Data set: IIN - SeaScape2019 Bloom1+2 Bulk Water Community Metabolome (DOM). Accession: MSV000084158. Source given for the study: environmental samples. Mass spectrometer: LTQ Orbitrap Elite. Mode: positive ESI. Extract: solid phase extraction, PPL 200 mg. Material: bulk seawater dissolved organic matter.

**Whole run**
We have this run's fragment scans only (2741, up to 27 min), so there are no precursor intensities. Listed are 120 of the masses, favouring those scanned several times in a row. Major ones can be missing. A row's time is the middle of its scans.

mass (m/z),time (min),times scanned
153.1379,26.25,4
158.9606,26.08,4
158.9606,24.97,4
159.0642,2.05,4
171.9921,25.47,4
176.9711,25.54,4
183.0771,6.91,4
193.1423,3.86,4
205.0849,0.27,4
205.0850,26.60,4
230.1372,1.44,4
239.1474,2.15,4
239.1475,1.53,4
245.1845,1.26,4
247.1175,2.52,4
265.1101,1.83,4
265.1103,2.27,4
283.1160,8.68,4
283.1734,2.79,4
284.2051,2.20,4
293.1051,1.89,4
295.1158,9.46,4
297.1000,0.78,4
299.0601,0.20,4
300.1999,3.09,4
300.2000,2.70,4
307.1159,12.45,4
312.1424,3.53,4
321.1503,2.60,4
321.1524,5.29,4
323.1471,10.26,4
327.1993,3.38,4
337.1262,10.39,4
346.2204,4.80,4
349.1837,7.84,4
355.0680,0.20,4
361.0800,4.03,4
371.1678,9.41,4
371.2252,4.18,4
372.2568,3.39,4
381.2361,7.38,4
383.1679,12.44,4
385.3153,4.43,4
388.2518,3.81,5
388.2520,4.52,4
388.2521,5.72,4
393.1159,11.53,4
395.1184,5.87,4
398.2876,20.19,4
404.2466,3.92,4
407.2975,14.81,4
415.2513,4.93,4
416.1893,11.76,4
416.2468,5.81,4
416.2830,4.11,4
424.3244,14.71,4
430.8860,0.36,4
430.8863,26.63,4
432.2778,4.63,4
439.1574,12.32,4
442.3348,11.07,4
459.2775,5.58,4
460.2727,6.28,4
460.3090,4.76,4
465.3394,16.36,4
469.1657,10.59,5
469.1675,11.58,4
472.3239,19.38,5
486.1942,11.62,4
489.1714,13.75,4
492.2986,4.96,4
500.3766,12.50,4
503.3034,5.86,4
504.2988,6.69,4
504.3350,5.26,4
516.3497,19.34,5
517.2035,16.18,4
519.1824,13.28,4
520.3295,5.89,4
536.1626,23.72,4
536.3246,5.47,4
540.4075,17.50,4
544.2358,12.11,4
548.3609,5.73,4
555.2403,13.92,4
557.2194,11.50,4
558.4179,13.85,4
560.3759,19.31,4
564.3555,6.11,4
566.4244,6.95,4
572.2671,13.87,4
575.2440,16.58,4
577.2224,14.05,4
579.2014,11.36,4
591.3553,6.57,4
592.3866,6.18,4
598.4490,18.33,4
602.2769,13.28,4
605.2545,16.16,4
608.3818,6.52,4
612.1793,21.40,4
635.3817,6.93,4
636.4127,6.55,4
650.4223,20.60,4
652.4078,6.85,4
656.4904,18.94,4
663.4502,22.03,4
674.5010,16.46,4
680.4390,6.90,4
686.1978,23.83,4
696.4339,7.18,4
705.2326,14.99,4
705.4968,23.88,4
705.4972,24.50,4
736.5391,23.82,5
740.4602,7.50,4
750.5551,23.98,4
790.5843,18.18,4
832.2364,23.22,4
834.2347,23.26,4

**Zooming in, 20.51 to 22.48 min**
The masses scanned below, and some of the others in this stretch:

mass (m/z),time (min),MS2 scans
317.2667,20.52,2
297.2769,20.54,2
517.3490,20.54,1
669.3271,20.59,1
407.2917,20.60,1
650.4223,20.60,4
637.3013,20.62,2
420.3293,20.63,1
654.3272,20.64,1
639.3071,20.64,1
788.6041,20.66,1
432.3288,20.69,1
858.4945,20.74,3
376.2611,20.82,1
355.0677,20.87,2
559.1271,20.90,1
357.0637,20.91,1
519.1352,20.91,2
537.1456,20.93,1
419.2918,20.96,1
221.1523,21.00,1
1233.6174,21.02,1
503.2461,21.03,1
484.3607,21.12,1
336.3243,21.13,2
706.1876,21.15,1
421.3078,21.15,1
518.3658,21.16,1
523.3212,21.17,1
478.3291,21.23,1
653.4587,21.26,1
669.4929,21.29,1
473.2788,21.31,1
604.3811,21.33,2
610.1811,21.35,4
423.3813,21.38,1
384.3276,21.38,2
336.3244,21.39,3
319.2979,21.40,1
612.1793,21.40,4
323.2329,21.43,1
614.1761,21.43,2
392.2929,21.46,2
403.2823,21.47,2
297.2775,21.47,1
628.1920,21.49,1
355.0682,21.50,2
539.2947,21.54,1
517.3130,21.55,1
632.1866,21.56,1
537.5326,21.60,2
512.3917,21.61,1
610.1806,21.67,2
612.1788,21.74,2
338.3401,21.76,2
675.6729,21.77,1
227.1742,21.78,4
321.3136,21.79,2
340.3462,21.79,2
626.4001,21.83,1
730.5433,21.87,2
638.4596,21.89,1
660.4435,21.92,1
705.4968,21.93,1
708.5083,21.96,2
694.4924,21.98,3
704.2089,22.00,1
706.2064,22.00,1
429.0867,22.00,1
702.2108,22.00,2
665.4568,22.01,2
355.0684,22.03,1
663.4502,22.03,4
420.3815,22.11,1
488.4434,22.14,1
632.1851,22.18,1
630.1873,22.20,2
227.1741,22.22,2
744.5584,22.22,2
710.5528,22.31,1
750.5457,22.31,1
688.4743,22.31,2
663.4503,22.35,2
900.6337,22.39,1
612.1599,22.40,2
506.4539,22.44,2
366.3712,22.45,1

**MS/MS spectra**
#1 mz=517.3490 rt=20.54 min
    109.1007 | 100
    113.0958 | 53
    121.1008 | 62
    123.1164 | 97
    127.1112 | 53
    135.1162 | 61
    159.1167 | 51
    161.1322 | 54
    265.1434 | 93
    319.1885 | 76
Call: The ion is C31H49O6+. (p = 1.00).
Peak formulas, by exact mass:
  319.1885 = C19H27O4+
  161.1322 = C12H17+
  159.1167 = C12H15+
  135.1162 = C10H15+
  127.1112 = C8H15O+
  123.1164 = C9H15+
  121.1008 = C9H13+
  113.0958 = C7H13O+
  109.1007 = C8H13+

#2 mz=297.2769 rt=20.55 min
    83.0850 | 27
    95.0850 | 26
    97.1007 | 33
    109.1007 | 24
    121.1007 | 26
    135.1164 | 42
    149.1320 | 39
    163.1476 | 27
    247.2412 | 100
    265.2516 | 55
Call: Ion C19H37O2+, likely [M+H]+ of C19H36O2; structure open. (p = 0.84).
Peak formulas, by exact mass:
  265.2516 = C18H33O+
  247.2412 = C18H31+
  163.1476 = C12H19+
  149.1320 = C11H17+
  135.1164 = C10H15+
  121.1007 = C9H13+
  109.1007 = C8H13+
  97.1007 = C7H13+
  95.0850 = C7H11+
  83.0850 = C6H11+

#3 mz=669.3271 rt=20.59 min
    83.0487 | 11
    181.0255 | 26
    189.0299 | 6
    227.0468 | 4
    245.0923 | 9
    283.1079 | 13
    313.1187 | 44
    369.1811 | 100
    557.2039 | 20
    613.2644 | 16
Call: Ion formula probably C34H55O9P2+. This spectrum alone may not be enough to confirm it. (p = 0.55).
Peak formulas, by exact mass:
  613.2644 = C30H47O9P2+
  557.2039 = C26H39O9P2+
  369.1811 = C19H30O5P+
  313.1187 = C15H22O5P+
  283.1079 = C14H20O4P+
  245.0923 = C11H18O4P+
  227.0468 = C10H12O4P+
  189.0299 = C7H10O4P+
  181.0255 = C5H10O5P+
  83.0487 = C5H7O+
Structure candidates for C34H54O9P2 [M+H]+, most likely first:
  COP(=O)(OCC1(CO)COP(=O)(Oc2ccc(C(C)(C)C)cc2C(C)(C)C)OC1)Oc1ccc(C(C)(C)C)cc1C(C)(C)C (in silico) 0.10
  none of these 0.90

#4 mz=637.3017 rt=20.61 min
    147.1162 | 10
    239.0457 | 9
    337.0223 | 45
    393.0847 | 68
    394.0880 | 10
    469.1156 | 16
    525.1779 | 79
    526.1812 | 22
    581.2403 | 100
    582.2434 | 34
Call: Ion formula probably C33H51O8P2+. (p = 0.58).
Peak formulas, by exact mass:
  581.2403 = C29H43O8P2+
  525.1779 = C25H35O8P2+
  469.1156 = C21H27O8P2+
  393.0847 = C15H23O8P2+
  337.0223 = C11H15O8P2+
  239.0457 = C11H12O4P+
  147.1162 = C11H15+
Structure candidates for C33H50O8P2 [M+H]+, most likely first:
  CC(C)(C)c1ccc(OP2(=O)OCC3(CO2)COP(=O)(Oc2ccc(C(C)(C)C)cc2C(C)(C)C)OC3)c(C(C)(C)C)c1 0.47
  none of these 0.53

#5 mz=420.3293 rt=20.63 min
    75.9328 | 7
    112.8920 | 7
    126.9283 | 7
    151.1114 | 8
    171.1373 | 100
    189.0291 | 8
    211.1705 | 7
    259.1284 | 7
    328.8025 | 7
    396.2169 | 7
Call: Ion formula probably C22H46NO6+. (p = 0.55).
Peak formulas, by exact mass:
  171.1373 = C10H19O2+
  151.1114 = C10H15O+
Structure candidates for C22H42O6 [M+NH4]+, most likely first:
  Triethylene glycol bis(2-ethylhexanoate), CCCCC(CC)C(=O)OCCOCCOCCOC(=O)C(CC)CCCC 0.14
  none of these 0.86

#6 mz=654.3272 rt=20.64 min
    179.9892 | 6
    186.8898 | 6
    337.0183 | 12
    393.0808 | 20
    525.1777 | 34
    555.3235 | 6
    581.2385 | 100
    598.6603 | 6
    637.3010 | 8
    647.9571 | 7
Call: Ion formula probably C33H54NO8P2+. (p = 0.58).
Peak formulas, by exact mass:
  637.3010 = C33H51O8P2+
  581.2385 = C29H43O8P2+
  525.1777 = C25H35O8P2+
Structure candidates for C33H50O8P2 [M+NH4]+, most likely first:
  CC(C)(C)c1ccc(OP2(=O)OCC3(CO2)COP(=O)(Oc2ccc(C(C)(C)C)cc2C(C)(C)C)OC3)c(C(C)(C)C)c1 0.33
  none of these 0.67

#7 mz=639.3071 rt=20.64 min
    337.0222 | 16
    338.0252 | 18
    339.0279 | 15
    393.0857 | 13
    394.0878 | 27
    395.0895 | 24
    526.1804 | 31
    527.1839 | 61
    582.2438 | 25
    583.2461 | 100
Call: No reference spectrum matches. No confident formula. Precursor loses C4H8 to 583.2461.

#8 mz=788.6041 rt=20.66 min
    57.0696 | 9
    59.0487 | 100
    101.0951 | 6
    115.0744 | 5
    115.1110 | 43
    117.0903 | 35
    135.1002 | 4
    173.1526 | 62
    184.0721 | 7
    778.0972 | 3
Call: Ion C40H86NO13+, likely [M+NH4]+ of C40H82O13; structure open. (p = 0.86). Likely class: Organooxygen compounds.
Peak formulas, by exact mass:
  173.1526 = C10H21O2+
  117.0903 = C6H13O2+
  115.1110 = C7H15O+
  115.0744 = C6H11O2+
  101.0951 = C6H13O+
  59.0487 = C3H7O+
  57.0696 = C4H9+
Structure candidates for C40H82O13 [M+NH4]+, most likely first:
  CCCCOCC(C)OCC(C)OCC(C)OCC(C)OCC(C)OCC(C)OCC(C)OCC(C)OCC(C)OCC(C)OCC(C)OCC(C)O 0.40
  CCCCOC(C)COC(C)COC(C)COC(C)COC(C)COC(C)COC(C)COC(C)COC(C)COC(C)COC(C)COC(C)CO 0.26
  none of these 0.34

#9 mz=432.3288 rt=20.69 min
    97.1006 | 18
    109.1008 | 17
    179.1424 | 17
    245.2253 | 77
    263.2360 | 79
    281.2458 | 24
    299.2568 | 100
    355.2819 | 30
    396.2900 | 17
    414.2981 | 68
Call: Ion formula probably C23H46NO6+. (p = 0.55).
Peak formulas, by exact mass:
  355.2819 = C21H39O4+
  299.2568 = C18H35O3+
  281.2458 = C18H33O2+
  179.1424 = C12H19O+
  109.1008 = C8H13+
  97.1006 = C7H13+

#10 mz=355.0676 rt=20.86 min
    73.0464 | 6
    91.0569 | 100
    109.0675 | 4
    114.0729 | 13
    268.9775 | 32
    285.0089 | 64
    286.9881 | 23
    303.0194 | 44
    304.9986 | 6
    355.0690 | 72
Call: Reads as siloxane background ion. This scan alone may not settle the call. (p = 0.93)

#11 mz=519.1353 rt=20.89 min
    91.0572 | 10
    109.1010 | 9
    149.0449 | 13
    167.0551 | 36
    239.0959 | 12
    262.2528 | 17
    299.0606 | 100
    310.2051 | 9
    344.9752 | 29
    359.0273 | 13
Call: Reads as siloxane background ion. (p = 0.95)

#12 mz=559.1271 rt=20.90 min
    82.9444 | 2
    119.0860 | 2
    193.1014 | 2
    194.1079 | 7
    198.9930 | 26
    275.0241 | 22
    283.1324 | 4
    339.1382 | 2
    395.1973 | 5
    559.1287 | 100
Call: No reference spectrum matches. No confident formula.

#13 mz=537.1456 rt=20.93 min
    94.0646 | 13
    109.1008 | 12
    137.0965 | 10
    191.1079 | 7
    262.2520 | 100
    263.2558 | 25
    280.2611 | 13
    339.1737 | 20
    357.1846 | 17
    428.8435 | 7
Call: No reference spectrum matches. No confident formula. By mass alone: 109.1008 C8H13+, 94.0646 C6H8N+.

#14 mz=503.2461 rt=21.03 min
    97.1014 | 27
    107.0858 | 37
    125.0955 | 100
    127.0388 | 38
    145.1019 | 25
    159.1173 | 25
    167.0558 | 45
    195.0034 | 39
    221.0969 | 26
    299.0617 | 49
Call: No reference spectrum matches. No confident formula. By mass alone: 167.0558 C6H7N4O2+, 127.0388 C6H7O3+, 125.0955 C8H13O+.

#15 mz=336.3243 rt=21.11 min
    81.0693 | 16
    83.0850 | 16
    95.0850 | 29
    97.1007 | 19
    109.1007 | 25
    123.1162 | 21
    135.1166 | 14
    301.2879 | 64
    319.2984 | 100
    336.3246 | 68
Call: A weak lead: FA 22:2 amide, C22H41NO, [M+H]+. (p = 0.55).
Peak formulas, by exact mass:
  336.3246 = C22H42NO+ (precursor)
  319.2984 = C22H39O+
  301.2879 = C22H37+
  135.1166 = C10H15+
  123.1162 = C9H15+
  109.1007 = C8H13+
  97.1007 = C7H13+
  95.0850 = C7H11+
  83.0850 = C6H11+
  81.0693 = C6H9+

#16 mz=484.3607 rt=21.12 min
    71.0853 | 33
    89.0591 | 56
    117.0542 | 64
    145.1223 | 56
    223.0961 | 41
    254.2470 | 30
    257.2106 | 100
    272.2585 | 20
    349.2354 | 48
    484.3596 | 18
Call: Ion formula probably C27H50NO6+. (p = 0.57).
Peak formulas, by exact mass:
  484.3596 = C27H50NO6+ (precursor)
  257.2106 = C15H29O3+
  254.2470 = C16H32NO+
  223.0961 = C12H15O4+
  145.1223 = C8H17O2+
  117.0542 = C5H9O3+
  71.0853 = C5H11+

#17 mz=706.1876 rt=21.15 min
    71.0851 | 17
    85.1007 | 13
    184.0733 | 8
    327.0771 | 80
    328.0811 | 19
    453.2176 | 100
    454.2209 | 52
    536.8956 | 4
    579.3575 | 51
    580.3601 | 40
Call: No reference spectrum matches. No confident formula. By mass alone: 85.1007 C6H13+, 71.0851 C5H11+.

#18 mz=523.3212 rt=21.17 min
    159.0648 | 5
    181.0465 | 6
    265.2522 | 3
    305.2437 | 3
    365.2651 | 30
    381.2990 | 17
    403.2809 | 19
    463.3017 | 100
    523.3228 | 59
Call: Ion C27H48NaO8+, likely [M+Na]+ of C27H48O8; structure open. (p = 1.00).
Peak formulas, by exact mass:
  523.3228 = C27H48NaO8+ (precursor)
  463.3017 = C25H44NaO6+
  403.2809 = C23H40NaO4+
  381.2990 = C23H41O4+
  365.2651 = C20H38NaO4+
  181.0465 = C7H10NaO4+
  159.0648 = C7H11O4+

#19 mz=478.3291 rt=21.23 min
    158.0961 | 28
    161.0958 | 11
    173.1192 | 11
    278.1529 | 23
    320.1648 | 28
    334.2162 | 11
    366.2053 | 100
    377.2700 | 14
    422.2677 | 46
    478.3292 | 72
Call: Ion formula probably C31H44NO3+. (p = 0.82).
Peak formulas, by exact mass:
  478.3292 = C31H44NO3+ (precursor)
  422.2677 = C27H36NO3+
  377.2700 = C26H35NO+•
  366.2053 = C23H28NO3+
  334.2162 = C23H28NO+
  278.1529 = C19H20NO+
  173.1192 = C12H15N+•
  161.0958 = C11H13O+
  158.0961 = C11H12N+

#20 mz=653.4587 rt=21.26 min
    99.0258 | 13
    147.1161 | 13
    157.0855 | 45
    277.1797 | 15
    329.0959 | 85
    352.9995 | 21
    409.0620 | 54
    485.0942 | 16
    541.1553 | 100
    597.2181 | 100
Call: Ion formula probably C34H67N2NaO6P+. Another ion of the same compound would help confirm this. Some main peaks are unassigned, so the spectrum may be mixed.

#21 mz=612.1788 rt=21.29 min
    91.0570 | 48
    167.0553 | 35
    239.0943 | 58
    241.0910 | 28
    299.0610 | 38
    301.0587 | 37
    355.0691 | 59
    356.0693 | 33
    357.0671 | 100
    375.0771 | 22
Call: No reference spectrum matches. No confident formula. By mass alone: 167.0553 C6H7N4O2+.

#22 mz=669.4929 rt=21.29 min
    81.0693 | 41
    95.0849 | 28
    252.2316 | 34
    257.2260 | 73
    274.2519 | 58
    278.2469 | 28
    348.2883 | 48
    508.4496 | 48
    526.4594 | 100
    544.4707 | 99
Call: A weak lead: PE-Cer 35:4;O2, C37H69N2O6P, [M+H]+. (p = 0.53).
Peak formulas, by exact mass:
  544.4707 = C35H62NO3+
  526.4594 = C35H60NO2+
  508.4496 = C35H58NO+
  348.2883 = C22H38NO2+
  278.2469 = C18H32NO+
  274.2519 = C19H32N+
  257.2260 = C19H29+
  252.2316 = C16H30NO+
  95.0849 = C7H11+
  81.0693 = C6H9+

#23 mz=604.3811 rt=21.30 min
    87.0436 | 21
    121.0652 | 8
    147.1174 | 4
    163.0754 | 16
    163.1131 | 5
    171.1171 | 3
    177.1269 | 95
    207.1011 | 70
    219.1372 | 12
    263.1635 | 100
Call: Likely Cc1cc(CCC(=O)OCCOCCOCCOC(=O)CCc2cc(C)c(O)c(C(C)(C)C)c2)cc(C(C)(C)C)c1O (C34H50O8, [M+NH4]+). (p = 0.83). Likely class: Benzene and substituted derivatives.
Peak formulas, by exact mass:
  263.1635 = C16H23O3+ (*CCOC(=O)CCc1cc(C)c(O)c(C(C)(C)C)c1)
  219.1372 = C14H19O2+ (*C(=O)CCc1cc(C)c(O)c(C(C)(C)C)c1)
  207.1011 = C12H15O3+
  177.1269 = C12H17O+ (*Cc1cc(C)c(O)c(C(C)(C)C)c1)
  163.0754 = C10H11O2+
  121.0652 = C8H9O+
  87.0436 = C4H7O2+
Structure candidates for C34H50O8 [M+NH4]+, most likely first:
  Cc1cc(CCC(=O)OCCOCCOCCOC(=O)CCc2cc(C)c(O)c(C(C)(C)C)c2)cc(C(C)(C)C)c1O 0.83
  none of these 0.17

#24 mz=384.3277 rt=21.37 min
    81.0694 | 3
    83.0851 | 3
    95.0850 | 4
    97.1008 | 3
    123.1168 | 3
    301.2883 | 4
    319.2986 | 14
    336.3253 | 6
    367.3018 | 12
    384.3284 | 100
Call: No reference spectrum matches. Ranked ion formulas (unconfirmed): C23H46NOS+, score 0.32. Precursor loses NH3 to 367.3018, CH4S to 336.3253. By mass alone: 123.1168 C9H15+, 97.1008 C7H13+, 95.0850 C7H11+, 83.0851 C6H11+, 81.0694 C6H9+.

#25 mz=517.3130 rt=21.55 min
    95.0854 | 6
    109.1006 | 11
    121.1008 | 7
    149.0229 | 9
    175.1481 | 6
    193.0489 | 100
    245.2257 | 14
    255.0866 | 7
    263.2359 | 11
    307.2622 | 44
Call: Ion C30H45O7+, likely [M+H]+ of C30H44O7; structure open. (p = 0.79).
Peak formulas, by exact mass:
  307.2622 = C20H35O2+
  263.2359 = C18H31O+
  245.2257 = C18H29+
  193.0489 = C10H9O4+
  175.1481 = C13H19+
  149.0229 = C8H5O3+
  121.1008 = C9H13+
  109.1006 = C8H13+
  95.0854 = C7H11+

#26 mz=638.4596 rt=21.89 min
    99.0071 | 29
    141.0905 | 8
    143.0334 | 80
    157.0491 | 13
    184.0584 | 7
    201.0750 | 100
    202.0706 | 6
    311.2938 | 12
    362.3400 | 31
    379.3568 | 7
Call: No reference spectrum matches. No confident formula. By mass alone: 157.0491 C7H9O4+, 143.0334 C6H7O4+, 141.0905 C8H13O2+, 99.0071 C4H3O3+.

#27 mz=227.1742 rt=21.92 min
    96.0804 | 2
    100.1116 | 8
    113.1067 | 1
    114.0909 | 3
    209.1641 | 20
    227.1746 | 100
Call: The ion is C12H23N2O2+. (p = 0.99).
Peak formulas, by exact mass:
  227.1746 = C12H23N2O2+ (precursor)
  209.1641 = C12H21N2O+
  114.0909 = C6H12NO+
  100.1116 = C6H14N+
  96.0804 = C6H10N+

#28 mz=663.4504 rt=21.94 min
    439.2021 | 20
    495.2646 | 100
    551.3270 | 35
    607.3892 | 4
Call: Tris(2,4-di-tert-butylphenyl)phosphate, C42H63O4P, [M+H]+, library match (level 2). SMILES CC(C)(C)c1ccc(OP(=O)(Oc2ccc(C(C)(C)C)cc2C(C)(C)C)Oc2ccc(C(C)(C)C)cc2C(C)(C)C)c(C(C)(C)C)c1.
Peak formulas, by exact mass:
  607.3892 = C38H56O4P+
  551.3270 = C34H48O4P+
  495.2646 = C30H40O4P+
  439.2021 = C26H32O4P+

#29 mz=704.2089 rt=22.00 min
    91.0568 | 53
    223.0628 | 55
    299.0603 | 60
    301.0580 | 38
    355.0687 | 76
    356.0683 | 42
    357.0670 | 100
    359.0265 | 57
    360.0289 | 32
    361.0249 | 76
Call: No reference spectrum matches. No confident formula.

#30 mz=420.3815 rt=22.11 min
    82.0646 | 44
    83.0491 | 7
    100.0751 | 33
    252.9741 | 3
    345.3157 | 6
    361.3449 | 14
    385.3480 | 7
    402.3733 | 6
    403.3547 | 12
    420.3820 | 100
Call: The ion is C27H50NO2+. (p = 0.95).
Peak formulas, by exact mass:
  420.3820 = C27H50NO2+ (precursor)
  403.3547 = C27H47O2+
  361.3449 = C25H45O+
  100.0751 = C5H10NO+
  83.0491 = C5H7O+
  82.0646 = C5H8N+
Structure candidates for C27H46O2 [M+NH4]+, most likely first:
  5Alpha-Cholestan-3Beta-Ol-6-One, CC(C)CCCC(C)C1CCC2C3CC(=O)C4CC(O)CCC4(C)C3CCC12C 0.13
  7alpha-hydroxy-5beta-cholestan-3-one, CC(C)CCCC(C)C1CCC2C3C(O)CC4CC(=O)CCC4(C)C3CCC12C 0.05
  none of these 0.82

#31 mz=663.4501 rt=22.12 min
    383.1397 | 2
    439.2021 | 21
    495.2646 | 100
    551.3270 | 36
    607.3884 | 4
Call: Neutral formula C42H63O4P ([M+H]+); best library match Tris(2,4-di-tert-butylphenyl)phosphate, SMILES CC(C)(C)c1ccc(OP(=O)(Oc2ccc(C(C)(C)C)cc2C(C)(C)C)Oc2ccc(C(C)(C)C)cc2C(C)(C)C)c(C(C)(C)C)c1.
Peak formulas, by exact mass:
  607.3884 = C38H56O4P+
  551.3270 = C34H48O4P+
  495.2646 = C30H40O4P+
  439.2021 = C26H32O4P+
  383.1397 = C22H24O4P+

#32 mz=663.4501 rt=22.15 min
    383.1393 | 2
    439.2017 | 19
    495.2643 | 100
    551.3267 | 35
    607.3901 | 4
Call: Tris(2,4-di-tert-butylphenyl)phosphate, C42H63O4P, [M+H]+, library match (level 2). SMILES CC(C)(C)c1ccc(OP(=O)(Oc2ccc(C(C)(C)C)cc2C(C)(C)C)Oc2ccc(C(C)(C)C)cc2C(C)(C)C)c(C(C)(C)C)c1.
Peak formulas, by exact mass:
  607.3901 = C38H56O4P+
  551.3267 = C34H48O4P+
  495.2643 = C30H40O4P+
  439.2017 = C26H32O4P+
  383.1393 = C22H24O4P+

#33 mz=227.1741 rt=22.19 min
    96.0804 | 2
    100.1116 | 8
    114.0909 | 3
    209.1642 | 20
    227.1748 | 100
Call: Ion C12H23N2O2+, likely [M+H]+ of C12H22N2O2; structure open. (p = 0.93).
Peak formulas, by exact mass:
  227.1748 = C12H23N2O2+ (precursor)
  209.1642 = C12H21N2O+
  114.0909 = C6H12NO+
  100.1116 = C6H14N+
  96.0804 = C6H10N+
Structure candidates for C12H22N2O2 [M+H]+, most likely first:
  1,8-diazacyclotetradeca-7,14-diene-7,14-diol, OC1=NCCCCCC(O)=NCCCCC1 0.41
  1,8-diazacyclotetradecane-2,7-dione, O=C1CCCCC(=O)NCCCCCCN1 0.11
  6-(3,4,5,6-tetrahydro-2H-azepin-7-ylamino)hexanoic acid, O=C(O)CCCCCNC1=NCCCCC1 0.06
  none of these 0.42

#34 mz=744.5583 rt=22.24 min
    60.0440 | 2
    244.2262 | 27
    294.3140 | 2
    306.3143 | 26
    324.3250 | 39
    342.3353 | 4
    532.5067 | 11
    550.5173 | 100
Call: Ion C41H78NO10+, likely [M+H]+ of C41H77NO10; structure open. (p = 0.92).
Peak formulas, by exact mass:
  550.5173 = C35H68NO3+
  532.5067 = C35H66NO2+
  342.3353 = C21H44NO2+
  324.3250 = C21H42NO+
  306.3143 = C21H40N+
  244.2262 = C14H30NO2+
Structure candidates for C41H77NO10 [M+H]+, most likely first:
  CCCCCCCCCCCCC(O)C(=O)NC(COC1OC(C(=O)O)C(O)C(O)C1O)C(O)CCCCCCCCCC1CC1CCCCCC 0.50
  none of these 0.50

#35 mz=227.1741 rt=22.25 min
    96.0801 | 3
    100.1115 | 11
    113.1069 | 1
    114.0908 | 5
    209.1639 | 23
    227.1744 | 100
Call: Ion C12H23N2O2+, likely [M+H]+ of C12H22N2O2; structure open. (p = 0.93).
Peak formulas, by exact mass:
  227.1744 = C12H23N2O2+ (precursor)
  209.1639 = C12H21N2O+
  114.0908 = C6H12NO+
  100.1115 = C6H14N+
  96.0801 = C6H10N+
Structure candidates for C12H22N2O2 [M+H]+, most likely first:
  1,8-diazacyclotetradeca-7,14-diene-7,14-diol, OC1=NCCCCCC(O)=NCCCCC1 0.41
  1,8-diazacyclotetradecane-2,7-dione, O=C1CCCCC(=O)NCCCCCCN1 0.11
  6-(3,4,5,6-tetrahydro-2H-azepin-7-ylamino)hexanoic acid, O=C(O)CCCCCNC1=NCCCCC1 0.06
  none of these 0.42

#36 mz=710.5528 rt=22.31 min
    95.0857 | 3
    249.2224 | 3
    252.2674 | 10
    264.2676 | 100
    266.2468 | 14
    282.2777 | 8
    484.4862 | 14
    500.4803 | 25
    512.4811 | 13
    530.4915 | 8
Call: [M+H]+ of HexCer 18:1;O2/17:2, C41H75NO8 (rule-based lipid annotation).
Peak formulas, by exact mass:
  530.4915 = C35H64NO2+
  512.4811 = C35H62NO+
  500.4803 = C34H62NO+
  484.4862 = C34H62N+
  282.2777 = C18H36NO+
  266.2468 = C17H32NO+
  264.2676 = C18H34N+
  252.2674 = C17H34N+

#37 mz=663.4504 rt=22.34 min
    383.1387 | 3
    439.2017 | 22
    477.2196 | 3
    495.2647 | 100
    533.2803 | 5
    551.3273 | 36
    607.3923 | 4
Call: Neutral formula C42H63O4P ([M+H]+); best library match Tris(2,4-di-tert-butylphenyl)phosphate, SMILES CC(C)(C)c1ccc(OP(=O)(Oc2ccc(C(C)(C)C)cc2C(C)(C)C)Oc2ccc(C(C)(C)C)cc2C(C)(C)C)c(C(C)(C)C)c1.
Peak formulas, by exact mass:
  551.3273 = C34H48O4P+
  495.2647 = C30H40O4P+
  439.2017 = C26H32O4P+
  383.1387 = C22H24O4P+

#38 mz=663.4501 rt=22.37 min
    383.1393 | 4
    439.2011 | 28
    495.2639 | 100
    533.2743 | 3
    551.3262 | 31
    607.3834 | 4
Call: Neutral formula C42H63O4P ([M+H]+); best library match Tris(2,4-di-tert-butylphenyl)phosphate, SMILES CC(C)(C)c1ccc(OP(=O)(Oc2ccc(C(C)(C)C)cc2C(C)(C)C)Oc2ccc(C(C)(C)C)cc2C(C)(C)C)c(C(C)(C)C)c1.
Peak formulas, by exact mass:
  551.3262 = C34H48O4P+
  495.2639 = C30H40O4P+
  439.2011 = C26H32O4P+
  383.1393 = C22H24O4P+

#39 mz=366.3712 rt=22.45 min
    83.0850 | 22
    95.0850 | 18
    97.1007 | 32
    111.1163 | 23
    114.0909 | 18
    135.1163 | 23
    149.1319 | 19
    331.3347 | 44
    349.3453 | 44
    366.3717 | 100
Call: Ion C24H48NO+, likely [M+H]+ of C24H47NO; structure open. (p = 0.96).
Peak formulas, by exact mass:
  366.3717 = C24H48NO+ (precursor)
  349.3453 = C24H45O+
  331.3347 = C24H43+
  149.1319 = C11H17+
  135.1163 = C10H15+
  114.0909 = C6H12NO+
  111.1163 = C8H15+
  97.1007 = C7H13+
  95.0850 = C7H11+
  83.0850 = C6H11+

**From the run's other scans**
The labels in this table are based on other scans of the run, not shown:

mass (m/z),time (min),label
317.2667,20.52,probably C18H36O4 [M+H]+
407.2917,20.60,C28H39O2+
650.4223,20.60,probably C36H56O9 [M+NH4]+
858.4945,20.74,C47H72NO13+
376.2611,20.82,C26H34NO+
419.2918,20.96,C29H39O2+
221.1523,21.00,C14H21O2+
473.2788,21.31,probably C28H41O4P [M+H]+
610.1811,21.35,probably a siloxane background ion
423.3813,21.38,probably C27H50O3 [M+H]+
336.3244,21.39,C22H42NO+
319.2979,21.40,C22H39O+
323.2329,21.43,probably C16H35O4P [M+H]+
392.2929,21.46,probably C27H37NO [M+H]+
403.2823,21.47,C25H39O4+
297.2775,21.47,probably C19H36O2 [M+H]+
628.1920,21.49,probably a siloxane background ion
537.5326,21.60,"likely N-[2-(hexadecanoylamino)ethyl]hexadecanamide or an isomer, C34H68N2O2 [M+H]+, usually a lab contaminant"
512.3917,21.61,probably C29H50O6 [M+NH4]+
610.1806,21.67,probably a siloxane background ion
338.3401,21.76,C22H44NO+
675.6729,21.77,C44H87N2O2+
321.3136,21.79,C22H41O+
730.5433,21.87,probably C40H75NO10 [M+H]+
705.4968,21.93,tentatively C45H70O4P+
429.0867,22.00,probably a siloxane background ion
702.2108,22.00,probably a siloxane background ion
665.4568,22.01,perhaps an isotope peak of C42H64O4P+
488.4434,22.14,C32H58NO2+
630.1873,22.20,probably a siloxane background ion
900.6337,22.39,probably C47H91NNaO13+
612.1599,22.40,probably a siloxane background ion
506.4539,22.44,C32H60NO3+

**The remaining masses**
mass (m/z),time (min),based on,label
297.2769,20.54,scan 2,probably C19H36O2 [M+H]+
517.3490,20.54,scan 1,C31H49O6+
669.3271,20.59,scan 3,tentatively C34H55O9P2+
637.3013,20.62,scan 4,tentatively C33H51O8P2+
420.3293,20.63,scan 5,tentatively C22H46NO6+
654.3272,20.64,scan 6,tentatively C33H54NO8P2+
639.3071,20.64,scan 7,unassigned
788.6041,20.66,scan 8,probably C40H82O13 [M+NH4]+
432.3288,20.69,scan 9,tentatively C23H46NO6+
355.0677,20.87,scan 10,probably a siloxane background ion
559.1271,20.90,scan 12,unassigned
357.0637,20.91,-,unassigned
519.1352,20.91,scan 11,probably a siloxane background ion
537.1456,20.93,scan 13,unassigned
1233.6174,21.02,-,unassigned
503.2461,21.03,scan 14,unassigned
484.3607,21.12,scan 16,tentatively C27H50NO6+
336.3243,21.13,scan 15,"tentatively FA 22:2 amide, C22H41NO [M+H]+, usually a lab contaminant"
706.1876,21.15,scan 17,unassigned
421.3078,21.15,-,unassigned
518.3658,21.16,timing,probably [M+NH4]+ of the molecule that gives 523.3212 (C27H48O8)
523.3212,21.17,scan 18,probably C27H48O8 [M+Na]+
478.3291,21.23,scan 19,tentatively C31H44NO3+
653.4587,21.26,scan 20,tentatively C34H67N2NaO6P+ (the spectrum may be mixed)
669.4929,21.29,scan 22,"tentatively PE-Cer 35:4;O2, C37H69N2O6P [M+H]+"
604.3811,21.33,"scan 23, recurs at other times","likely Cc1cc(CCC(=O)OCCOCCOCCOC(=O)CCc2cc(C)c(O)c(C(C)(C)C)c2)cc(C(C)(C)C)c1O, C34H50O8 [M+NH4]+, usually a lab contaminant (perhaps background, or a peak's tail)"
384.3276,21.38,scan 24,unassigned
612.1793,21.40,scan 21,unassigned
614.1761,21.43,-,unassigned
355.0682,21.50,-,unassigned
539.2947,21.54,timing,probably [M+Na]+ of the molecule that gives 517.3130 (C30H44O7)
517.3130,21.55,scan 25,probably C30H44O7 [M+H]+
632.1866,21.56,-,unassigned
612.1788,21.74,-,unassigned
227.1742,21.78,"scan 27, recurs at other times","C12H23N2O2+ (perhaps background, or a peak's tail)"
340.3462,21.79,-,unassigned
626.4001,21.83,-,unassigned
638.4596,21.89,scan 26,unassigned
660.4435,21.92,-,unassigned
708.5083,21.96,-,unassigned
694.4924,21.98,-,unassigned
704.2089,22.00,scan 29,unassigned
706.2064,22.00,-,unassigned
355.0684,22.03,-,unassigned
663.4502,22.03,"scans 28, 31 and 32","putatively Tris(2,4-di-tert-butylphenyl)phosphate, C42H63O4P [M+H]+, usually a lab contaminant"
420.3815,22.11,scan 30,C27H50NO2+
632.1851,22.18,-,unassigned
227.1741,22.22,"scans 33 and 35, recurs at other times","probably C12H22N2O2 [M+H]+ (perhaps background, or a peak's tail)"
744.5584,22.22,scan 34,probably C41H77NO10 [M+H]+
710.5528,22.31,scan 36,"HexCer 18:1;O2/17:2, C41H75NO8 [M+H]+"
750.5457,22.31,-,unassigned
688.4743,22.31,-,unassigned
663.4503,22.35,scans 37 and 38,"putatively Tris(2,4-di-tert-butylphenyl)phosphate, C42H63O4P [M+H]+, usually a lab contaminant"
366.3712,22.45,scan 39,probably C24H47NO [M+H]+

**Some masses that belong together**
- At 21.17 min, 2 masses probably come from one molecule, C27H48O8: 523.3212 [M+Na]+ and 518.3658 [M+NH4]+.
- At 21.55 min, 2 masses probably come from one molecule, C30H44O7: 517.3130 [M+H]+ and 539.2947 [M+Na]+.